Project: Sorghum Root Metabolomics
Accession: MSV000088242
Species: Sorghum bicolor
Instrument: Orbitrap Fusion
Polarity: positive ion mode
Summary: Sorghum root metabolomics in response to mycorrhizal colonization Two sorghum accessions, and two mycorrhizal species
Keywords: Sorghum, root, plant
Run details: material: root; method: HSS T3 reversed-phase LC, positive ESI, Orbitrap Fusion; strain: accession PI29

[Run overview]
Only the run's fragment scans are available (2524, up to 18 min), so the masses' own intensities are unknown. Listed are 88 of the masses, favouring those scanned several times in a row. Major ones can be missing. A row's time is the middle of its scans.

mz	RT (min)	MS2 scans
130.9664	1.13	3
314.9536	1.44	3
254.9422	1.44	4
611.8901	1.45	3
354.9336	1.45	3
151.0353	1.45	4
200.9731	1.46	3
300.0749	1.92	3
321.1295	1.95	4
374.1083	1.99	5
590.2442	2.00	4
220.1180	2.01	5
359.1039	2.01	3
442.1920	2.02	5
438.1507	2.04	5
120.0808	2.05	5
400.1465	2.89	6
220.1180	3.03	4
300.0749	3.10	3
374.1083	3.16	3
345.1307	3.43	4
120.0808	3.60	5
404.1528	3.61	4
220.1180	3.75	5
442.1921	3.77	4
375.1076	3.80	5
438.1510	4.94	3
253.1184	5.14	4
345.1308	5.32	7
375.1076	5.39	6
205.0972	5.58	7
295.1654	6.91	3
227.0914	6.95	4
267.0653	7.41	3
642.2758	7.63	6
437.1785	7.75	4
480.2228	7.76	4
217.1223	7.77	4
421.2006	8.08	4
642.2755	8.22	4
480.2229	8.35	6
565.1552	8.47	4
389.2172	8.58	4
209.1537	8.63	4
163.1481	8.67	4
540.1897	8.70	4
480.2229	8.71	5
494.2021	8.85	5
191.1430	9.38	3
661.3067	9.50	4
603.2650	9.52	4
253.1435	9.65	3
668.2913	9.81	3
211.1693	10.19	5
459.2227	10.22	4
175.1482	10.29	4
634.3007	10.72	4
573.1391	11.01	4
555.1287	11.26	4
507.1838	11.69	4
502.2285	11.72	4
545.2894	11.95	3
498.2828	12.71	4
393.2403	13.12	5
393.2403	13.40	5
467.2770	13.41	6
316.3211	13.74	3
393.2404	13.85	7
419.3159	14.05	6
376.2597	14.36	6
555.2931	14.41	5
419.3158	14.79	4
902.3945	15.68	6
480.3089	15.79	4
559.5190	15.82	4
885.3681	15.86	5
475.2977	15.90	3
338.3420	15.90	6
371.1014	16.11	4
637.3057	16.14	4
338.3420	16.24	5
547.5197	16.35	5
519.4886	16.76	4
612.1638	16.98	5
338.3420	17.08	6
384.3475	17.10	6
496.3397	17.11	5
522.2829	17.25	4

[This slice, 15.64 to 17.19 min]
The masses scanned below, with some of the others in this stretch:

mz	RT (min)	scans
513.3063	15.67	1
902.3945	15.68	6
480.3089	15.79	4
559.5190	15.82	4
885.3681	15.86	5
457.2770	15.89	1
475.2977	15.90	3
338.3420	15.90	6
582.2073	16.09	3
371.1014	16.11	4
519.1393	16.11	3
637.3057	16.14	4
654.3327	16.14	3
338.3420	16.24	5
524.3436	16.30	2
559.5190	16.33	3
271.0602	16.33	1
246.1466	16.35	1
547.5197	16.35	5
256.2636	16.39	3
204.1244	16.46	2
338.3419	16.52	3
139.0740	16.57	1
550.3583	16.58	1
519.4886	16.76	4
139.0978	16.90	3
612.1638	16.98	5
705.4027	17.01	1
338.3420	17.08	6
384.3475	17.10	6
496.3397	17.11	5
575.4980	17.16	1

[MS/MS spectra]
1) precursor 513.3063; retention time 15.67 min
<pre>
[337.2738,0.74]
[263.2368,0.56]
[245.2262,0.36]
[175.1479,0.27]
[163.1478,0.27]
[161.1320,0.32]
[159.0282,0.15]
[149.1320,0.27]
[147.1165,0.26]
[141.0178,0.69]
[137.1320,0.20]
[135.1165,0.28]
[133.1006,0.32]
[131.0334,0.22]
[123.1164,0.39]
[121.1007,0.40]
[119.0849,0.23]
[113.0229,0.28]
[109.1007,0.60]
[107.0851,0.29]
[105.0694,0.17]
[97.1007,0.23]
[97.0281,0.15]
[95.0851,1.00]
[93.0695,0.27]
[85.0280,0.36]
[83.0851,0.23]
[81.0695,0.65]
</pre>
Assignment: Tentatively CCCCCCCCC=CCCCCCCCC(=O)OCC(O)COC(=O)CC(O)(CC(=O)O)C(=O)O or a related isomer (C27H46O10, [M+H-H2O]+). Class: Fatty Acyls.
Assigned peaks:
  81.0695 C6H9+
  83.0851 C6H11+
  85.0280 C4H5O2+
  93.0695 C7H9+
  95.0851 C7H11+
  97.0281 C5H5O2+
  97.1007 C7H13+
  105.0694 C8H9+
  107.0851 C8H11+
  109.1007 C8H13+
  113.0229 C5H5O3+
  119.0849 C9H11+
  121.1007 C9H13+
  123.1164 C9H15+
  131.0334 C5H7O4+
  133.1006 C10H13+
  135.1165 C10H15+
  137.1320 C10H17+
  141.0178 C6H5O4+
  147.1165 C11H15+
  149.1320 C11H17+
  159.0282 C6H7O5+
  161.1320 C12H17+
  163.1478 C12H19+
  175.1479 C13H19+
  245.2262 C18H29+
  263.2368 C18H31O+

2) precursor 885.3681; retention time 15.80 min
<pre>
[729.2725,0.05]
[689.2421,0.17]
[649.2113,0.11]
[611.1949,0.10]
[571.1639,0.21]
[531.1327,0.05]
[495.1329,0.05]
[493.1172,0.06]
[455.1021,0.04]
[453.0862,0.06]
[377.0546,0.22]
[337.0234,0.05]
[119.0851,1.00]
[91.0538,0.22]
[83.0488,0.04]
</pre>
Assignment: [M+H]+ of C53H58O8P2; best candidate, uncertain: CC(C)(c1ccccc1)c1ccc(OP2(=O)OCC3(CO2)COP(=O)(Oc2ccc(C(C)(C)c4ccccc4)cc2C(C)(C)c2ccccc2)OC3)c(C(C)(C)c2ccccc2)c1.
Ranked candidates for C53H58O8P2 [M+H]+:
  CC(C)(c1ccccc1)c1ccc(OP2(=O)OCC3(CO2)COP(=O)(Oc2ccc(C(C)(C)c4ccccc4)cc2C(C)(C)c2ccccc2)OC3)c(C(C)(C)c2ccccc2)c1, p=58%
  none of these, p=42%
Assigned peaks:
  83.0488 C5H7O+
  91.0538 C7H7+
  119.0851 C9H11+
  337.0234 C11H15O8P2+
  377.0546 C14H19O8P2+
  453.0862 C27H18O5P+
  455.1021 C27H20O5P+
  649.2113 C42H34O5P+
  729.2725 C41H47O8P2+

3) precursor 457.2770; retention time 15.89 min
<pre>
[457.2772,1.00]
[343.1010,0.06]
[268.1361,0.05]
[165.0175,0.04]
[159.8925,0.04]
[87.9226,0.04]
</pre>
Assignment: Composition C22H42NaO8+; not identified further. This ion alone may not settle the call.

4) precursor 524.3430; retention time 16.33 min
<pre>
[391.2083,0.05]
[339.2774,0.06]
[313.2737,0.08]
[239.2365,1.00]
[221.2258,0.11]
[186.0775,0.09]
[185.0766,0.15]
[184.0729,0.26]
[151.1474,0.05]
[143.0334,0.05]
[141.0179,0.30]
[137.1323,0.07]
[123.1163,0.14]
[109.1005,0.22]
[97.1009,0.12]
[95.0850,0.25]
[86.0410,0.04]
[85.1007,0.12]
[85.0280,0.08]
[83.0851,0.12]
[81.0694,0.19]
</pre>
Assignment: Likely formula C25H46O10 ([M+NH4]+, ion C25H50NO10+). This scan alone may not settle the call.
Ranked candidates for C25H46O10 [M+NH4]+:
  CCCCCCCCCCCCCCCC(=O)OCC(O)COC1OC(C(=O)O)C(O)C(O)C1O (in silico), p=14%
  CCCCCCCCCCCCCCCC(=O)OCC(CO)OC1OC(C(=O)O)C(O)C(O)C1O (in silico), p=5%
  none of these, p=81%
Assigned peaks:
  81.0694 C6H9+
  83.0851 C6H11+
  85.0280 C4H5O2+
  85.1007 C6H13+
  95.0850 C7H11+
  97.1009 C7H13+
  109.1005 C8H13+
  123.1163 C9H15+
  137.1323 C10H17+
  141.0179 C6H5O4+
  143.0334 C6H7O4+
  151.1474 C11H19+
  221.2258 C16H29+
  239.2365 C16H31O+

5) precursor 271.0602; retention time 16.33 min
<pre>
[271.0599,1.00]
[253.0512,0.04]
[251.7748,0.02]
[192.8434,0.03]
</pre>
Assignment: Ion formula probably C15H11O5+.

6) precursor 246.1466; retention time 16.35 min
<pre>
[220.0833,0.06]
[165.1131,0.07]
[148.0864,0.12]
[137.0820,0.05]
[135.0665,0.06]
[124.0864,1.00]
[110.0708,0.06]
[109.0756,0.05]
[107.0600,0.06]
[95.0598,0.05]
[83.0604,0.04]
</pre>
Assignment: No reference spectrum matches. Formula: undetermined. By mass alone: 165.1131 C8H13N4+, 137.0820 C6H9N4+, 135.0665 C6H7N4+, 124.0864 C6H10N3+, 110.0708 C5H8N3+, 109.0756 C6H9N2+.

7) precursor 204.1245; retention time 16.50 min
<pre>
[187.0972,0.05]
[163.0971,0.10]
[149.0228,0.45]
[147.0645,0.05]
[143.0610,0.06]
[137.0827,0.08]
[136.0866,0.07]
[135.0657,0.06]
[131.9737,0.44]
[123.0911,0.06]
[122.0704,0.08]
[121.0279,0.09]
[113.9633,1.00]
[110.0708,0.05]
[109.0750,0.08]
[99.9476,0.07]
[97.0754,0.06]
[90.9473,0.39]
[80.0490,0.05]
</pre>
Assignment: Ion formula probably C10H14N5+. This spectrum alone may not be enough to confirm it. Much of the strong signal is not assigned to this ion.

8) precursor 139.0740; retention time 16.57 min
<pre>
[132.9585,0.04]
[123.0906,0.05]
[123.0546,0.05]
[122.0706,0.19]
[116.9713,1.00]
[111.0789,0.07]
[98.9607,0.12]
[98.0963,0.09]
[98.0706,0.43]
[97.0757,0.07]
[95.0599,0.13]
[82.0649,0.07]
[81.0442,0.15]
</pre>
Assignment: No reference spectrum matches. Formula: undetermined. By mass alone: 123.0546 C6H7N2O+, 122.0706 C6H8N3+, 98.0706 C4H8N3+, 97.0757 C5H9N2+, 95.0599 C5H7N2+, 82.0649 C5H8N+, 81.0442 C4H5N2+.

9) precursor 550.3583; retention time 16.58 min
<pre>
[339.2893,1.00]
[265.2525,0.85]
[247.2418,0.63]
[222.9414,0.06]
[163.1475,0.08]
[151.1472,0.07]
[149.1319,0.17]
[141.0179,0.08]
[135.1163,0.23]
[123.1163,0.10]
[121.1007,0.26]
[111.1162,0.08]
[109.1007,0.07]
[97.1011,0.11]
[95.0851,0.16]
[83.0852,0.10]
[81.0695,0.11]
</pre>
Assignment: Likely formula C27H48O10 ([M+NH4]+, ion C27H52NO10+).
Ranked candidates for C27H48O10 [M+NH4]+:
  CCCCCCCCC=CCCCCCCCC(=O)OCC(O)COC1OC(C(=O)O)C(O)C(O)C1O (in silico), p=6%
  CCCCCCCCC=CCCCCCCCC(=O)OCC(CO)OC1OC(C(=O)O)C(O)C(O)C1O (in silico), p=6%
  none of these, p=88%
Assigned peaks:
  81.0695 C6H9+
  83.0852 C6H11+
  95.0851 C7H11+
  97.1011 C7H13+
  109.1007 C8H13+
  111.1162 C8H15+
  121.1007 C9H13+
  123.1163 C9H15+
  135.1163 C10H15+
  141.0179 C6H5O4+
  149.1319 C11H17+
  151.1472 C11H19+
  163.1475 C12H19+
  247.2418 C18H31+
  265.2525 C18H33O+

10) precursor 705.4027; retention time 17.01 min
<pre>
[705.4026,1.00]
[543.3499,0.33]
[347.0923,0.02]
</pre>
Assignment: Ion formula probably C33H62NaO14+.

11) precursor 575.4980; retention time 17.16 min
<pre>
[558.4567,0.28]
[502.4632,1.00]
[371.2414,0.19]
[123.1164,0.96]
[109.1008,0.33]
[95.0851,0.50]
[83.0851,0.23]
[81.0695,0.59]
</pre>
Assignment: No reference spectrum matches. Formula: undetermined. By mass alone: 123.1164 C9H15+, 109.1008 C8H13+, 95.0851 C7H11+, 83.0851 C6H11+, 81.0695 C6H9+.

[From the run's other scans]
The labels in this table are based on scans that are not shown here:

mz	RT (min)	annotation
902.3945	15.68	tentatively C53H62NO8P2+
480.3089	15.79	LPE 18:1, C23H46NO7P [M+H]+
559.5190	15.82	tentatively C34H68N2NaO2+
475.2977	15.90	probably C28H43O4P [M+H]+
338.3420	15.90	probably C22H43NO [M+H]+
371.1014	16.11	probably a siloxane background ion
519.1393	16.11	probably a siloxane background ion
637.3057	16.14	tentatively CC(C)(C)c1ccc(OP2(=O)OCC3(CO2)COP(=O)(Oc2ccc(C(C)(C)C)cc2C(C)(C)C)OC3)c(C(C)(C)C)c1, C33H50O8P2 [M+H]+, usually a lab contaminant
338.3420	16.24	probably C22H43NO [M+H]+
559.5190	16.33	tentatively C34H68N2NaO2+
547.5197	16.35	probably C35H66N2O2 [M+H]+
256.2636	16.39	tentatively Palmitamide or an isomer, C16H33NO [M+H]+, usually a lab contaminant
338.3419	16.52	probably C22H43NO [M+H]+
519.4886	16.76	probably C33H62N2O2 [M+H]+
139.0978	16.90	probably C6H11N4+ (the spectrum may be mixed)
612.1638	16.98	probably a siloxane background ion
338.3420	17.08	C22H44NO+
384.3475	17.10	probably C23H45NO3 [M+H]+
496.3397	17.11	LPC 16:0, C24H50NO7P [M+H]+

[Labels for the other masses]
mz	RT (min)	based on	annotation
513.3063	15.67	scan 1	tentatively CCCCCCCCC=CCCCCCCCC(=O)OCC(O)COC(=O)CC(O)(CC(=O)O)C(=O)O or an isomer, C27H46O10 [M+H-H2O]+
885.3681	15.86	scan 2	tentatively CC(C)(c1ccccc1)c1ccc(OP2(=O)OCC3(CO2)COP(=O)(Oc2ccc(C(C)(C)c4ccccc4)cc2C(C)(C)c2ccccc2)OC3)c(C(C)(C)c2ccccc2)c1, C53H58O8P2 [M+H]+, usually a lab contaminant
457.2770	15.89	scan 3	probably C22H42NaO8+
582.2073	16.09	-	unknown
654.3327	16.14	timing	probably [M+NH4]+ of the molecule that gives 637.3057 (C33H50O8P2), usually a lab contaminant
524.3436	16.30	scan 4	probably C25H46O10 [M+NH4]+
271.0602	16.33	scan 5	tentatively C15H11O5+
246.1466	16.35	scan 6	unknown
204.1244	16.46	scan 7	tentatively C10H14N5+ (the spectrum may be mixed)
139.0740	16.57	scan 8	unknown
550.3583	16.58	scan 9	probably C27H48O10 [M+NH4]+
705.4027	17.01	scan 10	tentatively C33H62NaO14+
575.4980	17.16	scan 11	unknown

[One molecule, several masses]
- At 16.14 min, 2 masses probably come from one molecule, tentatively CC(C)(C)c1ccc(OP2(=O)OCC3(CO2)COP(=O)(Oc2ccc(C(C)(C)C)cc2C(C)(C)C)OC3)c(C(C)(C)C)c1 (C33H50O8P2), usually a lab contaminant: 637.3057 [M+H]+ and 654.3327 [M+NH4]+.